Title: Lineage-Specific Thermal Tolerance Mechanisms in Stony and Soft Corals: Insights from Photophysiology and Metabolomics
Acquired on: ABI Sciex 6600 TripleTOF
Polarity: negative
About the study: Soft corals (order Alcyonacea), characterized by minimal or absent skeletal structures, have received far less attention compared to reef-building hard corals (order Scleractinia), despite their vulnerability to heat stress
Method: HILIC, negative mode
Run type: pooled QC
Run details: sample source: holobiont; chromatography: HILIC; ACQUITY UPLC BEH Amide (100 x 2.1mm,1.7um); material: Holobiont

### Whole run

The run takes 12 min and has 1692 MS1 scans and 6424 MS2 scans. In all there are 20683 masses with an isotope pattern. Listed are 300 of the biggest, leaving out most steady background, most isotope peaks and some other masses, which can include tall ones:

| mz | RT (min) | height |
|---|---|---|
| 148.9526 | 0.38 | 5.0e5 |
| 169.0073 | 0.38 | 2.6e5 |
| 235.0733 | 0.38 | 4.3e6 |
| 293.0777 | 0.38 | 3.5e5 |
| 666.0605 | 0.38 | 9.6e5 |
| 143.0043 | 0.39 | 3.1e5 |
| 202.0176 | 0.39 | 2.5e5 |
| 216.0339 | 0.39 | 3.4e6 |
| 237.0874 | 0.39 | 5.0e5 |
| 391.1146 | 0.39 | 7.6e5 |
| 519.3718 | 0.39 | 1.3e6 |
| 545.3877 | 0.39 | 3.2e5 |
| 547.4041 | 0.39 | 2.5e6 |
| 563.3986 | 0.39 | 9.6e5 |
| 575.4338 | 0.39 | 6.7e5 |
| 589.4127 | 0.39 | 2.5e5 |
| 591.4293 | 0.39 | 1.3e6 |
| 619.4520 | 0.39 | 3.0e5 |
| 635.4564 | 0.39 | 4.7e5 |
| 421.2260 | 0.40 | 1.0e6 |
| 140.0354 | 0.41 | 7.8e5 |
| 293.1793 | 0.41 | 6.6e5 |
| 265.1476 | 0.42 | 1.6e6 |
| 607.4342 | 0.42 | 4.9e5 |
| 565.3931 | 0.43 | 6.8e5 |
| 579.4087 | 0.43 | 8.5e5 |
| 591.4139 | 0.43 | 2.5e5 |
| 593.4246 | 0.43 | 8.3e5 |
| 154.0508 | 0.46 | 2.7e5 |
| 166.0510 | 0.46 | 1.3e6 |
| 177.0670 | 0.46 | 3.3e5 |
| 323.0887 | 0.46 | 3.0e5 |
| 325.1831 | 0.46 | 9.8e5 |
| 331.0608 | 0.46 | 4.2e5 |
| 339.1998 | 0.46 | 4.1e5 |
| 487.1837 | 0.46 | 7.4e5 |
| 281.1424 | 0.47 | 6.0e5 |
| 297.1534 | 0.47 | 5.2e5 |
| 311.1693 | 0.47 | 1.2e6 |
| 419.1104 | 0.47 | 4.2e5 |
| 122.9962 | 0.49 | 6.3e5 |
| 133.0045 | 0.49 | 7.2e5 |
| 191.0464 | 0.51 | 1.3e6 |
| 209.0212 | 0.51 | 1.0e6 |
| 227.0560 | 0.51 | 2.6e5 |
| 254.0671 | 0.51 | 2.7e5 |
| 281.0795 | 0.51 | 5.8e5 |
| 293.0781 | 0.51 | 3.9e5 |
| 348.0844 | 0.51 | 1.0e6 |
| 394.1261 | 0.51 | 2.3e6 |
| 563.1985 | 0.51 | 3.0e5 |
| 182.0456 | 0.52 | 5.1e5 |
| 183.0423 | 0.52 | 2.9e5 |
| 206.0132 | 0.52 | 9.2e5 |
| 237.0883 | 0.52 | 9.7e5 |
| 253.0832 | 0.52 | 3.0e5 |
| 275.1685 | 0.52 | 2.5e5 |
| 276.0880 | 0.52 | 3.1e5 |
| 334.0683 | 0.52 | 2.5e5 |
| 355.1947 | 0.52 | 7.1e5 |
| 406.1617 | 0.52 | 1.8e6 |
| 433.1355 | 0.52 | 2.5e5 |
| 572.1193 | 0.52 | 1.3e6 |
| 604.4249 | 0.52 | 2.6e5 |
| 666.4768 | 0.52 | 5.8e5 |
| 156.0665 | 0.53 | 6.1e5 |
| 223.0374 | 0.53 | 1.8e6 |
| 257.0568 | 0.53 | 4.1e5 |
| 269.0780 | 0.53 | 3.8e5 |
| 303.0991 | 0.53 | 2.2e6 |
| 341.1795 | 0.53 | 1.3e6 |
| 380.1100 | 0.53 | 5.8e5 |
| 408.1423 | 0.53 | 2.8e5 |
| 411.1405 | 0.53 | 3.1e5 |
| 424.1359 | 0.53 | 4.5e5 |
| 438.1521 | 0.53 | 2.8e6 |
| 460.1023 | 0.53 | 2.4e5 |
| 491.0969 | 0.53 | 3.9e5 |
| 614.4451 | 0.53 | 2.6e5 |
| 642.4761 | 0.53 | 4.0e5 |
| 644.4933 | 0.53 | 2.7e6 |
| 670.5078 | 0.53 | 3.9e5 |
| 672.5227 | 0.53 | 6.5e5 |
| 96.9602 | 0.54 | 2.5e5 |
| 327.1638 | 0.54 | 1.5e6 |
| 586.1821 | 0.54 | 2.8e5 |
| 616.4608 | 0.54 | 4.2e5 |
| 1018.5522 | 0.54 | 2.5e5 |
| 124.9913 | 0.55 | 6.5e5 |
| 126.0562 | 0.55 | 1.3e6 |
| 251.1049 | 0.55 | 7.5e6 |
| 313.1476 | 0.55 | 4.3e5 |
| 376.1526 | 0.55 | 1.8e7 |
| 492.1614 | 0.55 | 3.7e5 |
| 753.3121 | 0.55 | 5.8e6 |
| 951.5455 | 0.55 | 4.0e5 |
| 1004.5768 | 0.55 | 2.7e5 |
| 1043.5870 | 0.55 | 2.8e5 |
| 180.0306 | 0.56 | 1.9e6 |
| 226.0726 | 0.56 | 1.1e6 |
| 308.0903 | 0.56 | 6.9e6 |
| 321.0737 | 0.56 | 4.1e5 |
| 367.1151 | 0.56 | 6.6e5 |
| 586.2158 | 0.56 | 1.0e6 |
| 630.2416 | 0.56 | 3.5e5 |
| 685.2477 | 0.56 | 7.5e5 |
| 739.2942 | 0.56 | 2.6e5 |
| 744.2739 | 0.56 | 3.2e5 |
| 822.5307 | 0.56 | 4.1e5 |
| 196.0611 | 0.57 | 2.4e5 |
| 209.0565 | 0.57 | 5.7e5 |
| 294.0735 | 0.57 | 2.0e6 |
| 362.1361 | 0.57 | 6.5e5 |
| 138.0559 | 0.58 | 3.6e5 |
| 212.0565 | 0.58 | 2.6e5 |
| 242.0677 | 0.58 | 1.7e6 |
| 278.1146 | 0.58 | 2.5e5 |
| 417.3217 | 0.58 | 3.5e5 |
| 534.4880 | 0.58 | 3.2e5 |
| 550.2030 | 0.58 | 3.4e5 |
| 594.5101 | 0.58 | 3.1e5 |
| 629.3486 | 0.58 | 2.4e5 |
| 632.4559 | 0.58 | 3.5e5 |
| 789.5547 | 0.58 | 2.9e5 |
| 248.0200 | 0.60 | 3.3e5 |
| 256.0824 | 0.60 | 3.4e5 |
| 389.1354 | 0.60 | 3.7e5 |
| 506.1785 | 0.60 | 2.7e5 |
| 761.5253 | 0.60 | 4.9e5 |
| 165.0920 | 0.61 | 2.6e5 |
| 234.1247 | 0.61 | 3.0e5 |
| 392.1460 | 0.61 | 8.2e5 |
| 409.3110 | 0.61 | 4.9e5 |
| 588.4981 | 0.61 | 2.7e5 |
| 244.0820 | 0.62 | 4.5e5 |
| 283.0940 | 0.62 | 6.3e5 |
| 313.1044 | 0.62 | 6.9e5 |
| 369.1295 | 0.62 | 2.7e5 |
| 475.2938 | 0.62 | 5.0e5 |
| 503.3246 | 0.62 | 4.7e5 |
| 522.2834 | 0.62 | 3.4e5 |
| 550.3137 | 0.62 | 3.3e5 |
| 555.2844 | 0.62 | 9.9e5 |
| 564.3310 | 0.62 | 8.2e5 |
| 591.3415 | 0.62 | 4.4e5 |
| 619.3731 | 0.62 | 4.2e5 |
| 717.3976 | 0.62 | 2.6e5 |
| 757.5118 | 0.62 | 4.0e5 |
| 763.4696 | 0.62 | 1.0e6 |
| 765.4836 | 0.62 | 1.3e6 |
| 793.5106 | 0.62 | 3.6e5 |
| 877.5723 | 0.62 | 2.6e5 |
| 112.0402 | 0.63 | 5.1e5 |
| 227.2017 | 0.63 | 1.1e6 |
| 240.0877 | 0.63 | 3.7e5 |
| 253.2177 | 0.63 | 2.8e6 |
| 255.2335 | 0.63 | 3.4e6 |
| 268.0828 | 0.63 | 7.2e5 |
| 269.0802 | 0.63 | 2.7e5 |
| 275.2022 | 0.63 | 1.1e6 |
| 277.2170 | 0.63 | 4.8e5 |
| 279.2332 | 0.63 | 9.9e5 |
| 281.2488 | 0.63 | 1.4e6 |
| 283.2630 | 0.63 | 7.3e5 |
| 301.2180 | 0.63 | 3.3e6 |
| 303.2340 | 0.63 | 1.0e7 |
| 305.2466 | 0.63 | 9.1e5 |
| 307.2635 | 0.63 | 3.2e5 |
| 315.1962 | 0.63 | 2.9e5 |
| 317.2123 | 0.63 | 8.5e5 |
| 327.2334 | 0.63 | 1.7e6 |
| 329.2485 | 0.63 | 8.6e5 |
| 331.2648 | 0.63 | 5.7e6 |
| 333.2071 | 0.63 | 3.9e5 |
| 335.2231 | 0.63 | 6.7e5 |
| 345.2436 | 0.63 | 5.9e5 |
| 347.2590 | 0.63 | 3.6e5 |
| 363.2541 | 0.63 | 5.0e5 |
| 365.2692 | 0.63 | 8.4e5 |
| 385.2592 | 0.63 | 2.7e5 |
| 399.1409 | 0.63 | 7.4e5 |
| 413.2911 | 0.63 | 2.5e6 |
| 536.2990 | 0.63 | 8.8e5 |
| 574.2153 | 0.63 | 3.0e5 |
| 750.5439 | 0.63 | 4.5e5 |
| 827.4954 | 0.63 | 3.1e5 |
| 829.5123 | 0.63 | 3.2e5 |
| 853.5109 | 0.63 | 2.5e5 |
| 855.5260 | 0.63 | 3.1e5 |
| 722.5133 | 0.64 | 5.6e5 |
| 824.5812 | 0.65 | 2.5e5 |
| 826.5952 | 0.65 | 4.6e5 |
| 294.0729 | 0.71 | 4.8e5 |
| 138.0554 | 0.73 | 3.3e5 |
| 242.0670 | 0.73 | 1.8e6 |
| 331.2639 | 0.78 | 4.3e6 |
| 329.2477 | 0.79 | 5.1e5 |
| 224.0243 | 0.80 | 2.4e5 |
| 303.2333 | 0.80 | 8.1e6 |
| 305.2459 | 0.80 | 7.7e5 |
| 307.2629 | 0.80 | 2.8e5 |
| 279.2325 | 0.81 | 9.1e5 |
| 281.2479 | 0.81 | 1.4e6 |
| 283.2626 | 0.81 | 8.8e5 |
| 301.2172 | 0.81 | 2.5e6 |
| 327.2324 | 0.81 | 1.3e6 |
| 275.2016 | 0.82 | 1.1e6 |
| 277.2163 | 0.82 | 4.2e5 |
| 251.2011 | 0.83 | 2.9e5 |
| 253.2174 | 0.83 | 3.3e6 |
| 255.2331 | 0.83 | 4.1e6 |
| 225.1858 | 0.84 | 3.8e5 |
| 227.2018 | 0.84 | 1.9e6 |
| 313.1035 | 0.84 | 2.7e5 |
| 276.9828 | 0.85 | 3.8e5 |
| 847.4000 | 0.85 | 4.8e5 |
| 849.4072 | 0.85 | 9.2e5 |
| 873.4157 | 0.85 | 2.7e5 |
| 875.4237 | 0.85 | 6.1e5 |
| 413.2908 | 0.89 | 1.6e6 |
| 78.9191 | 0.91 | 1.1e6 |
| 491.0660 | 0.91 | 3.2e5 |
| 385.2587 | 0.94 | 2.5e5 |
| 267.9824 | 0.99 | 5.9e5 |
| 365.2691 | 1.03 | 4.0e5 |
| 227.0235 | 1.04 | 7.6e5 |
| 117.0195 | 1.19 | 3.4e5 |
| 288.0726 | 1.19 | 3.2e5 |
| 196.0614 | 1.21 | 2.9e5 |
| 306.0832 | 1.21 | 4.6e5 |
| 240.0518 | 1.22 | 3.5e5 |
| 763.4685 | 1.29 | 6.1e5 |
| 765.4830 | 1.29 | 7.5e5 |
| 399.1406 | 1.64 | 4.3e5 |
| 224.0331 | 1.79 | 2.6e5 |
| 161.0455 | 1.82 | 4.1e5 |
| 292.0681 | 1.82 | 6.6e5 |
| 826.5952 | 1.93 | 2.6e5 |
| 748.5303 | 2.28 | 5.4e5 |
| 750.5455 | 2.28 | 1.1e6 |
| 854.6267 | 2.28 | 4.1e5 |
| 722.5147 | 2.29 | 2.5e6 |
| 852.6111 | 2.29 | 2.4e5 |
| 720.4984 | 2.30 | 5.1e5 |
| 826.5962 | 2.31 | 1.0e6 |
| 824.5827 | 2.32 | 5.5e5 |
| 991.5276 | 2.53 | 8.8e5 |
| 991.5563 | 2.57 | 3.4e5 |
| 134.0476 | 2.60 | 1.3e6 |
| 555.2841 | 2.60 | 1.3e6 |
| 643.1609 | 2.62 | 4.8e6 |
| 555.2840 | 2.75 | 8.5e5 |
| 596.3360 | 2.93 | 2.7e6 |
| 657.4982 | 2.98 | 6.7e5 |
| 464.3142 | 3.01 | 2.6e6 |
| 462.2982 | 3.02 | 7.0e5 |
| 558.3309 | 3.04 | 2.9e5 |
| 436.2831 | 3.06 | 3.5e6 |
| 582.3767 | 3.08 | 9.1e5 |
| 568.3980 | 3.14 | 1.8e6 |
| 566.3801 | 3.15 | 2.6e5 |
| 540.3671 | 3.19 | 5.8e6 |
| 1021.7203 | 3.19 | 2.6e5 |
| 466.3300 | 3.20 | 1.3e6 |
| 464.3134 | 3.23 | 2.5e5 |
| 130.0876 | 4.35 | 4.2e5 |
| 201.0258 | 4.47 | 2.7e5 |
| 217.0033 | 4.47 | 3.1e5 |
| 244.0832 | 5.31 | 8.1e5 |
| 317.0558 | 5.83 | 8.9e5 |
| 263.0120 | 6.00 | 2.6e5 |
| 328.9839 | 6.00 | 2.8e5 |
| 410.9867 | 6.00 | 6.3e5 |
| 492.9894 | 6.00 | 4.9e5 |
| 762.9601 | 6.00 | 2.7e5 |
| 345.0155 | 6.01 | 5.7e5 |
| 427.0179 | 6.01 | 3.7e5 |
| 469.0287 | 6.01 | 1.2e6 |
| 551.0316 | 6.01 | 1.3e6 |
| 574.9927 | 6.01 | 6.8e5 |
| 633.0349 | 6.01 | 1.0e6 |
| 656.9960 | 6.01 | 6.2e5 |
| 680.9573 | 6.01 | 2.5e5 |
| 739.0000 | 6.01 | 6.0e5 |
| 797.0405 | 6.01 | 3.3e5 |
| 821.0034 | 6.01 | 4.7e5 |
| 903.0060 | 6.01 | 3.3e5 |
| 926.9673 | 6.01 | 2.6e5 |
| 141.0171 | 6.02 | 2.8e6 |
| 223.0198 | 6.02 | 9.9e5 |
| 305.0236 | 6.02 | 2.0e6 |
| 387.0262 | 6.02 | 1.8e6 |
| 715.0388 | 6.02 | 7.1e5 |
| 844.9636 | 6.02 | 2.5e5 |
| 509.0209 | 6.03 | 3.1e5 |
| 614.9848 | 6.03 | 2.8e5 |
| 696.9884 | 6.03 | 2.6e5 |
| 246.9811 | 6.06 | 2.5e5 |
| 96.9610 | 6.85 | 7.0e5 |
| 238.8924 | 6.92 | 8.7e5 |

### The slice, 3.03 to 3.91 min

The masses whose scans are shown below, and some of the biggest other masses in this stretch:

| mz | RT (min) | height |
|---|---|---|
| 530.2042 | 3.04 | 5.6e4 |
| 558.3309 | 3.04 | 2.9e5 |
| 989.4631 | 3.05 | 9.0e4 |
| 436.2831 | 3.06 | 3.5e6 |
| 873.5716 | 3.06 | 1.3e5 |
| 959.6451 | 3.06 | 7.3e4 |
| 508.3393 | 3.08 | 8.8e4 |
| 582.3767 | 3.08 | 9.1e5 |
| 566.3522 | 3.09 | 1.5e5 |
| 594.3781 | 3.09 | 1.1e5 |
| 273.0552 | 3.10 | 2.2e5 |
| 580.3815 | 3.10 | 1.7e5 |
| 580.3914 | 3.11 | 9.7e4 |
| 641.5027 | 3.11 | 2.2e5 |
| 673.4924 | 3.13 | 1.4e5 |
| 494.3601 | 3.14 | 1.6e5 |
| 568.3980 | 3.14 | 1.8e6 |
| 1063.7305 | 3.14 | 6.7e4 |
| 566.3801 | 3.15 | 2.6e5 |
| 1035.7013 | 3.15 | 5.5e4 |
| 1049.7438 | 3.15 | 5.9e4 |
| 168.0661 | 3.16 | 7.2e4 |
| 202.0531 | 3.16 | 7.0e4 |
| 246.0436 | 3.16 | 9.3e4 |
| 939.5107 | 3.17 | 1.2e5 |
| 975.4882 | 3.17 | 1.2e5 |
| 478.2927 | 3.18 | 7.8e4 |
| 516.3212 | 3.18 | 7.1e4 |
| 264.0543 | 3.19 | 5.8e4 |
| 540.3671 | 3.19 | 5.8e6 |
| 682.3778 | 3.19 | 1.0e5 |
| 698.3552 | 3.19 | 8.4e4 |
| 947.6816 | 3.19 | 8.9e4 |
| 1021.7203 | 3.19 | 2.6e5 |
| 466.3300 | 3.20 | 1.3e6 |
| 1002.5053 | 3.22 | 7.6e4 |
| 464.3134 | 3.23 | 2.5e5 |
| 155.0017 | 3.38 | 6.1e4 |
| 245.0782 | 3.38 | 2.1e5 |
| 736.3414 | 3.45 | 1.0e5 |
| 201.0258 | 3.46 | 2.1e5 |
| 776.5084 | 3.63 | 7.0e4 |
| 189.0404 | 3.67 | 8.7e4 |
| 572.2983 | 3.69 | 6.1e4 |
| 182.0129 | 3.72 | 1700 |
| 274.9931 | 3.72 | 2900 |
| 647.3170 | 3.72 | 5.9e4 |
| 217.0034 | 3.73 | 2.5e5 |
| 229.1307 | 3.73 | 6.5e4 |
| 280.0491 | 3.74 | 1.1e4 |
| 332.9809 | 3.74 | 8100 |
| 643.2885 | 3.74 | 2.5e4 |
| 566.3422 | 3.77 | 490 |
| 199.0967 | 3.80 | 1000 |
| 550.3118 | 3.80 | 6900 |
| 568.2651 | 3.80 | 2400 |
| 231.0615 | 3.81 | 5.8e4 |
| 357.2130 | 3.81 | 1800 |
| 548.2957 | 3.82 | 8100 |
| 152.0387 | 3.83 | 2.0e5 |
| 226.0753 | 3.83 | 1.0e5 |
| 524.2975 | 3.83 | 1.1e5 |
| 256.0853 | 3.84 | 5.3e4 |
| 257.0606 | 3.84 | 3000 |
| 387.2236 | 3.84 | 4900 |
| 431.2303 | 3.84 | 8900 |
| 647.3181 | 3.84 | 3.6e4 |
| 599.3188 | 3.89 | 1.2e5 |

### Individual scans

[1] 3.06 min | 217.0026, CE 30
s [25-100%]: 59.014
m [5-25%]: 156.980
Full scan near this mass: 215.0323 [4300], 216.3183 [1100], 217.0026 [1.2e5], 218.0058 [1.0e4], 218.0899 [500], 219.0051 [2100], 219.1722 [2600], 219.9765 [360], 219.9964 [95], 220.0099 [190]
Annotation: Losses from the precursor: C2H4O2 to 156.980. Small ions: 59.014 C2H3O2-.

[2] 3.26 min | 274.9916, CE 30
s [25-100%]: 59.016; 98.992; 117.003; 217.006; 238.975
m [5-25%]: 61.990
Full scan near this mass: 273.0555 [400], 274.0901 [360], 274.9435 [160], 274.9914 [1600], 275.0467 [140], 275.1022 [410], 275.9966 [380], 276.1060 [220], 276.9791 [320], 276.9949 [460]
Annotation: Reads as inorganic or metal-containing ion. This scan alone may not settle the call. Confidence 0.78.

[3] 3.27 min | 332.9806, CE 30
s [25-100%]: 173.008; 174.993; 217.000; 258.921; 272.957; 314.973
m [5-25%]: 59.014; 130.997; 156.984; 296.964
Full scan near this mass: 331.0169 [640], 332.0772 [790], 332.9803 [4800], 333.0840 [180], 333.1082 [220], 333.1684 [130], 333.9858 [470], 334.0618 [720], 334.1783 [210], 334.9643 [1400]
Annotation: Losses from the precursor: C2H4O2 to 272.957. Small ions: 59.014 C2H3O2-. Candidate ion formulas, none certain: C9H7ClN4O6P- 0.16.

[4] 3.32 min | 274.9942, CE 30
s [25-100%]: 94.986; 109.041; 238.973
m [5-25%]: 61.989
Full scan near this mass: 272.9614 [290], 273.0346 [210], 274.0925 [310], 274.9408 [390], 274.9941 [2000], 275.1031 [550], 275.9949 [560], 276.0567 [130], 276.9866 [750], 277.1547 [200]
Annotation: Reads as inorganic or metal-containing ion. This scan alone may not settle the call. Confidence 0.78.

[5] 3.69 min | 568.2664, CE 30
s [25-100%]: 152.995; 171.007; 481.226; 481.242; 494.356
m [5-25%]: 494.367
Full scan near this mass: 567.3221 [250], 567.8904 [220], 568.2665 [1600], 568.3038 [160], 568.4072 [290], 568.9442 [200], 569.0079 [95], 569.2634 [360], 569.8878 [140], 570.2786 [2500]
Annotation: Likely the lipid LPS 22:6 (C28H44NO9P, [M-H]-).

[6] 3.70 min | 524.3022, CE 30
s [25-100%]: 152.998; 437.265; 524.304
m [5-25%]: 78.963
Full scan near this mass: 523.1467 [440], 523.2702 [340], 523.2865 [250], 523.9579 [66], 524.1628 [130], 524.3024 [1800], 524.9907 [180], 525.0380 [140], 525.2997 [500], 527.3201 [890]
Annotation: Likely the lipid LPS 18:0 (C24H48NO9P, [M-H]-). Confidence 0.71.
Assigned peaks: 437.265 C21H42O7P- (loss of C3H5NO2)

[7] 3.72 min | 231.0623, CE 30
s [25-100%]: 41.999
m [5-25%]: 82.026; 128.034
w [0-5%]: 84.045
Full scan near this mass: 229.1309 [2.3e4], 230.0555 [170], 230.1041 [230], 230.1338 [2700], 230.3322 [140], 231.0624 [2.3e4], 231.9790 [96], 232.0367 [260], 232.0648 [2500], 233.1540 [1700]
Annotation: Ion formula probably C8H11N2O6-. Confidence 0.52.
Assigned peaks: 41.999 CNO- | 128.034 C5H6NO3-

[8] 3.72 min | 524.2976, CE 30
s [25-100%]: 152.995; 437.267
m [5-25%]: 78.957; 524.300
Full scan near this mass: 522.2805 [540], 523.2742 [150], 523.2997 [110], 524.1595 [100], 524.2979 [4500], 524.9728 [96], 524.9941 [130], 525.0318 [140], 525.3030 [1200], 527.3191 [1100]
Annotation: Likely the lipid LPS 18:0 (C24H48NO9P, [M-H]-). Confidence 0.85.
Assigned peaks: 78.957 O3P- | 152.995 C3H6O5P- | 437.267 C21H42O7P- (loss of C3H5NO2) | 524.300 C24H47NO9P- (precursor)

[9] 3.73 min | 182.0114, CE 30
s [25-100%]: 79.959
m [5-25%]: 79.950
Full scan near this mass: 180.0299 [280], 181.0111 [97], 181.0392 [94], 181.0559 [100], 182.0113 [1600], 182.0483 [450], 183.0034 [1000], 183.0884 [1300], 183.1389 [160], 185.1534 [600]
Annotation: The ion is C4H8NO5S-. This scan alone may not settle the call.

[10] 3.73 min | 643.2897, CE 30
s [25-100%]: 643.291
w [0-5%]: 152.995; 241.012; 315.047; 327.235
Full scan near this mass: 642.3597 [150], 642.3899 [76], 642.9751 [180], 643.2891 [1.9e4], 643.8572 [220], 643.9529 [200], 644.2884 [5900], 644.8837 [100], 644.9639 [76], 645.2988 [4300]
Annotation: The ion is C31H48O12P-. Confidence 1.00.
Assigned peaks: 152.995 C3H6O5P- | 643.291 C31H48O12P- (precursor)

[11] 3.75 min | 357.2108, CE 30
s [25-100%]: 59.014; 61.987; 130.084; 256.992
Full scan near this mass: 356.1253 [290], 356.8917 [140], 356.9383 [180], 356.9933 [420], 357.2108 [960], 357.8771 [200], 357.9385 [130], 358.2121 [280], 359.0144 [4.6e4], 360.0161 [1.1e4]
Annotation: Ion formula probably C16H29N4O5-. Possibly formed in the source. The spectrum may be mixed.

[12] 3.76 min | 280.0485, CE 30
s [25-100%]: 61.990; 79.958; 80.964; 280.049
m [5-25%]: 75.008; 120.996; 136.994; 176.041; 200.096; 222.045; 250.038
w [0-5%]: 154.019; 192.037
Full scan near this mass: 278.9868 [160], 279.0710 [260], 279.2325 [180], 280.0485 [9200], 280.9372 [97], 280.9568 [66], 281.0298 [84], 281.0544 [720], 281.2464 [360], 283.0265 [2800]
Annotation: Ion formula probably C9H14NO7S-. Confidence 0.85.
Assigned peaks: 75.008 C2H3O3- | 80.964 HO3S- | 120.996 C3H5O3S- | 154.019 C3H8NO4S- | 222.045 C7H12NO5S- (loss of C2H2O2) | 250.038 C8H12NO6S- (loss of CH2O) | 280.049 C9H14NO7S- (precursor)

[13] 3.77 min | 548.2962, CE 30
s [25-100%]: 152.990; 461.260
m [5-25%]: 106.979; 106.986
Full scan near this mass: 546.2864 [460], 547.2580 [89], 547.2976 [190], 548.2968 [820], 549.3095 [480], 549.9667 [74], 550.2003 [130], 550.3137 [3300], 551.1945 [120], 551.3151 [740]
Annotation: Ion formula probably C26H47NO9P-. This scan alone may not settle the call.

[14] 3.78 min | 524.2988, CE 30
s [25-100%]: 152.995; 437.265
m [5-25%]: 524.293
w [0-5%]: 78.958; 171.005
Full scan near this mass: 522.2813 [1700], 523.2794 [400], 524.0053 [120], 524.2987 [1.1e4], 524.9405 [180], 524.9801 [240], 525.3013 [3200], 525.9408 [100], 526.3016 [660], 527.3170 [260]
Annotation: Tentatively the lipid LPS 18:0 (C24H48NO9P, [M-H]-). Confidence 0.55.
Assigned peaks: 152.995 C3H6O5P- | 437.265 C21H42O7P- (loss of C3H5NO2) | 524.293 C24H47NO9P- (precursor)

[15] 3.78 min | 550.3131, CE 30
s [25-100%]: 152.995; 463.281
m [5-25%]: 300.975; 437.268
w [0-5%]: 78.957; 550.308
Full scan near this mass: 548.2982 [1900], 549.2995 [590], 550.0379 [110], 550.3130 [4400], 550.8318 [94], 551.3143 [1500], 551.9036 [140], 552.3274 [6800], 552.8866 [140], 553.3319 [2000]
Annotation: Tentatively the lipid LPS 20:1 (C26H50NO9P, [M-H]-). Confidence 0.68.
Assigned peaks: 152.995 C3H6O5P- | 437.268 C21H42O7P- | 463.281 C23H44O7P- (loss of C3H5NO2) | 550.308 C26H49NO9P- (precursor)

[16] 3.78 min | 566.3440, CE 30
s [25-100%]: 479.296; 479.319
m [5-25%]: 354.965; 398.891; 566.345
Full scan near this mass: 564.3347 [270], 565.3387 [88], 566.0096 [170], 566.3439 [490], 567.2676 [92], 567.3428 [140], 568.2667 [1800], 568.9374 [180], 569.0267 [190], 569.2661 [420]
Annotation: Ion formula probably C27H53NO9P-. The spectrum may be mixed.

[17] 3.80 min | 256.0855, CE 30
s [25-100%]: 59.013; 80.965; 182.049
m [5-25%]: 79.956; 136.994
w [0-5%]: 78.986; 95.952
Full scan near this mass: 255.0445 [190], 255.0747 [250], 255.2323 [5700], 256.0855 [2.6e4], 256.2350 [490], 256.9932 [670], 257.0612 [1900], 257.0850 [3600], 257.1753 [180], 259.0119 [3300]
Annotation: Candidate ion formulas, none certain: C8H18NO6S- 0.52. The first would be C8H19NO6S as [M-H]-. Under C8H18NO6S-: assigned ions: 182.049 C5H12NO4S-, 80.965 HO3S-, 59.013 C2H3O2-.

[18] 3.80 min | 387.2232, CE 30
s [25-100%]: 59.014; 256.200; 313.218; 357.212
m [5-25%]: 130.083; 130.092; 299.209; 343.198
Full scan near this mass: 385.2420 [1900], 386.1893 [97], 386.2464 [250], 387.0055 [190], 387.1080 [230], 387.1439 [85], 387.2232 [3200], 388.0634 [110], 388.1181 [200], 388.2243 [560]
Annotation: Ion formula probably C17H31N4O6-. This scan alone may not settle the call. Confidence 0.83.
Assigned peaks: 59.014 C2H3O2- | 256.200 C13H26N3O2- | 299.209 C14H27N4O3- (loss of C3H4O3) | 343.198 C15H27N4O5- (loss of C2H4O) | 357.212 C16H29N4O5- (loss of CH2O)

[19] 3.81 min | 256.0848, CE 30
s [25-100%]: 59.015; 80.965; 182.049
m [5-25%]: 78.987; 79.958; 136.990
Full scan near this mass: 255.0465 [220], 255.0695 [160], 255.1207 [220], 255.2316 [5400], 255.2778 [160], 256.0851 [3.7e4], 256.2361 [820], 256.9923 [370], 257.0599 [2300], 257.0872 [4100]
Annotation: Small ions: 59.015 C2H3O2-. Candidate ion formulas, none certain: C8H18NO6S- 0.48.

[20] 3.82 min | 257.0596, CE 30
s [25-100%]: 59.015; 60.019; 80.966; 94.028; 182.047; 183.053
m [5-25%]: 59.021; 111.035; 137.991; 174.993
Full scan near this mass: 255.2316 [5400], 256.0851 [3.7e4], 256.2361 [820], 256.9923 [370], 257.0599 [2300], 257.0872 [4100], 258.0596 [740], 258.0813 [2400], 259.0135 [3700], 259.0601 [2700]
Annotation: Candidate ion formulas, none certain: C10H13N2O4S- 0.64. The first would be C10H14N2O4S as [M-H]-. Under C10H13N2O4S-: fragment formulas: 182.047 C8H8NO4-, 80.966 HO3S-, 59.015 C2H3O2-. The spectrum may be mixed.

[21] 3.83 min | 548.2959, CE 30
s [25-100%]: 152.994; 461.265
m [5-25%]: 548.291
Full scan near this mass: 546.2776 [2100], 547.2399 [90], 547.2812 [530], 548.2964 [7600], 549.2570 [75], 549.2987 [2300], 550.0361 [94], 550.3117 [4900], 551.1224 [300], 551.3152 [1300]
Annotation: Likely formula C26H48NO9P ([M-H]-, ion C26H47NO9P-). Confidence 0.84. Class: Glycerophospholipids.
Assigned peaks: 152.994 C3H6O5P- | 461.265 C23H42O7P- (loss of C3H5NO2)

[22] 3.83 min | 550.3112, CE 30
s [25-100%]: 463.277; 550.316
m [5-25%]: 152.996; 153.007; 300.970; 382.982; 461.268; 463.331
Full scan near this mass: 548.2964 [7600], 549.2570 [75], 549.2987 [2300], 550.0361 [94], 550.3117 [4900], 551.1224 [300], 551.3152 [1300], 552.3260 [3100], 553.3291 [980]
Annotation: The ion is C26H49NO9P-.

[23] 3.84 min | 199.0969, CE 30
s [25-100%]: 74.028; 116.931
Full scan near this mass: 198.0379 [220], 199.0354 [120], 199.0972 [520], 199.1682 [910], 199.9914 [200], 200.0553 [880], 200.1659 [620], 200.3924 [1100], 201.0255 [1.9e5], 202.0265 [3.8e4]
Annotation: Ion formula probably C10H15O4-. This scan alone may not settle the call. Some main peaks are unassigned, so the spectrum may be mixed. The spectrum may be mixed.

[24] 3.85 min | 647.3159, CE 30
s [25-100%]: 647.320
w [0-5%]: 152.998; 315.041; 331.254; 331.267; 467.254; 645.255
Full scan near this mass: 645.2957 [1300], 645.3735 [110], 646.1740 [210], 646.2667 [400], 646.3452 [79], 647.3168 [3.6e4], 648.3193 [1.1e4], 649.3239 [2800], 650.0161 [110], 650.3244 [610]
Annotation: Likely formula C31H53O12P ([M-H]-, ion C31H52O12P-). Confidence 0.92. Class: Glycerophospholipids. This scan alone may not settle the call.
Assigned peaks: 315.041 C16H12O5P- | 467.254 C25H40O6P- | 647.320 C31H52O12P- (precursor)

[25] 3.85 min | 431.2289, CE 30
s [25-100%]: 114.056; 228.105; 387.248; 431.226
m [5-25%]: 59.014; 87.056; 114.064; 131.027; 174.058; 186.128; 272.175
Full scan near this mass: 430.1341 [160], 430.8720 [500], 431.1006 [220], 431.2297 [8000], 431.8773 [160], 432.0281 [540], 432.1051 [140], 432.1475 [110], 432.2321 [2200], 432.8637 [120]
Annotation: Small ions: 114.056 C5H8NO2-, 87.056 C3H7N2O-, 59.014 C2H3O2-.

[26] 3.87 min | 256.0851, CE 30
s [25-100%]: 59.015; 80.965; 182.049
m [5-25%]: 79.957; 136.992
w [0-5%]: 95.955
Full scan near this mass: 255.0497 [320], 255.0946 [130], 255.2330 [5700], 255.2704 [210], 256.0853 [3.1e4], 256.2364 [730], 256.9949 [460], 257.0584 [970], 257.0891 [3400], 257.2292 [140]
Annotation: Small ions: 59.015 C2H3O2-. Candidate ion formulas, none certain: C8H18NO6S- 0.34.

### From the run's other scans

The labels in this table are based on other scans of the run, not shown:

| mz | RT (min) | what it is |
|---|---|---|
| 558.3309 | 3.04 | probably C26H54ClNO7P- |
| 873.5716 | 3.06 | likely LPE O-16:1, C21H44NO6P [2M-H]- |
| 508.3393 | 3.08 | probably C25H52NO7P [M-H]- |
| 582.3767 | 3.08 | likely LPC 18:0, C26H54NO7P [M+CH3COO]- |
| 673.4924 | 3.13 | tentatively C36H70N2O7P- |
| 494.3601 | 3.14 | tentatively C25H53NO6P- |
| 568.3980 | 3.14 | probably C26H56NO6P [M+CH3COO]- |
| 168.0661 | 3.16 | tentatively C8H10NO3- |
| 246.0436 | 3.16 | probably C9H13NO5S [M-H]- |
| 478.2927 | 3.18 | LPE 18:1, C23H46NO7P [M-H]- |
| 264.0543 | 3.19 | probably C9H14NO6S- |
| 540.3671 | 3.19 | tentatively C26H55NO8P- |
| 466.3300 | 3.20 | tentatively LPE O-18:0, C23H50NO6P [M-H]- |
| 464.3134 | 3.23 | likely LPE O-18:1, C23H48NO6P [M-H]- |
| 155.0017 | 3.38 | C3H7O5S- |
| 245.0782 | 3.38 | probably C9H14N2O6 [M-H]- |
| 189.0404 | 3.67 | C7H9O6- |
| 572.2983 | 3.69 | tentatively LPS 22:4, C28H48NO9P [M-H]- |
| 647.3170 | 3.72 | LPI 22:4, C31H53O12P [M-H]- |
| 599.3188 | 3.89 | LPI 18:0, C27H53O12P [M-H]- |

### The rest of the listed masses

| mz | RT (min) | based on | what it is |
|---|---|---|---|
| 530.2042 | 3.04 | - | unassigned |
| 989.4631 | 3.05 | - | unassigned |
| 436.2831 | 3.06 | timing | probably [M-H]- of the molecule that gives 873.5716 (likely LPE O-16:1) |
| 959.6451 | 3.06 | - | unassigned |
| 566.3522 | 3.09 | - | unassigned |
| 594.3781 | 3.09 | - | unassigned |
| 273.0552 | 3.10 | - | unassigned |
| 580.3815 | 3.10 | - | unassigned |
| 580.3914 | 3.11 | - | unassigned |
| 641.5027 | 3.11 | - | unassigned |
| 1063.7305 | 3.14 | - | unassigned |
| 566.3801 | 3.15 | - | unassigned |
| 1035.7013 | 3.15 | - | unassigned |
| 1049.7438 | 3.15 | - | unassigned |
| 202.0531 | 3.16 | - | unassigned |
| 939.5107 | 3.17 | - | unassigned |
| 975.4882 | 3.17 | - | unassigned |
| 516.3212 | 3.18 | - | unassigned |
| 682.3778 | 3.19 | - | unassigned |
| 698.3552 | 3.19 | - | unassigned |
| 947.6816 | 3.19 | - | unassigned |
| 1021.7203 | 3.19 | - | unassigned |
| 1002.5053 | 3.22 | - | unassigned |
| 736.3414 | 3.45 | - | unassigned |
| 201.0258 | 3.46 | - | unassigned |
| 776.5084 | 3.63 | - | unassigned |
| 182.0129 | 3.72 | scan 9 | probably C4H8NO5S- |
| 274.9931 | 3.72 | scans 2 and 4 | probably an inorganic or metal-containing ion |
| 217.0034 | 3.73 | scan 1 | unassigned |
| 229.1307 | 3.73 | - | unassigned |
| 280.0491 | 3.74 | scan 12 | tentatively C9H14NO7S- |
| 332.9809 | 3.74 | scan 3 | unassigned |
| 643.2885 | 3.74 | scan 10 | C31H48O12P- |
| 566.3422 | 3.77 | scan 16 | tentatively C27H53NO9P- (the spectrum may be mixed) |
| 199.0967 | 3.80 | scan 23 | tentatively C10H15O4- (the spectrum may be mixed) |
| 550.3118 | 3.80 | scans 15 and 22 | tentatively LPS 20:1, C26H50NO9P [M-H]- |
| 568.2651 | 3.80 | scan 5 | likely LPS 22:6, C28H44NO9P [M-H]- |
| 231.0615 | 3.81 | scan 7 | tentatively C8H11N2O6- |
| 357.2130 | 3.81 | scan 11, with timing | C16H29N4O5-, probably an in-source fragment of the molecule that gives 387.2236 (tentatively C17H31N4O6-) |
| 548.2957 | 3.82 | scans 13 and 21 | probably C26H48NO9P [M-H]- |
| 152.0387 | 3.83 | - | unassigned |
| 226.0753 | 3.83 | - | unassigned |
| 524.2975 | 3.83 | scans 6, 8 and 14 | likely LPS 18:0, C24H48NO9P [M-H]- |
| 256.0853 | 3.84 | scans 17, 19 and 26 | unassigned |
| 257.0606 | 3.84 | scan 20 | unassigned |
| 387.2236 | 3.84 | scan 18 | tentatively C17H31N4O6- |
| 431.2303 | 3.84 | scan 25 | unassigned |
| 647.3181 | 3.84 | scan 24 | probably C31H53O12P [M-H]- |

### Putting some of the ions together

- At 3.06 min, 2 masses probably come from one molecule, likely LPE O-16:1 (C21H44NO6P): 873.5716 [2M-H]- and 436.2831 [M-H]-.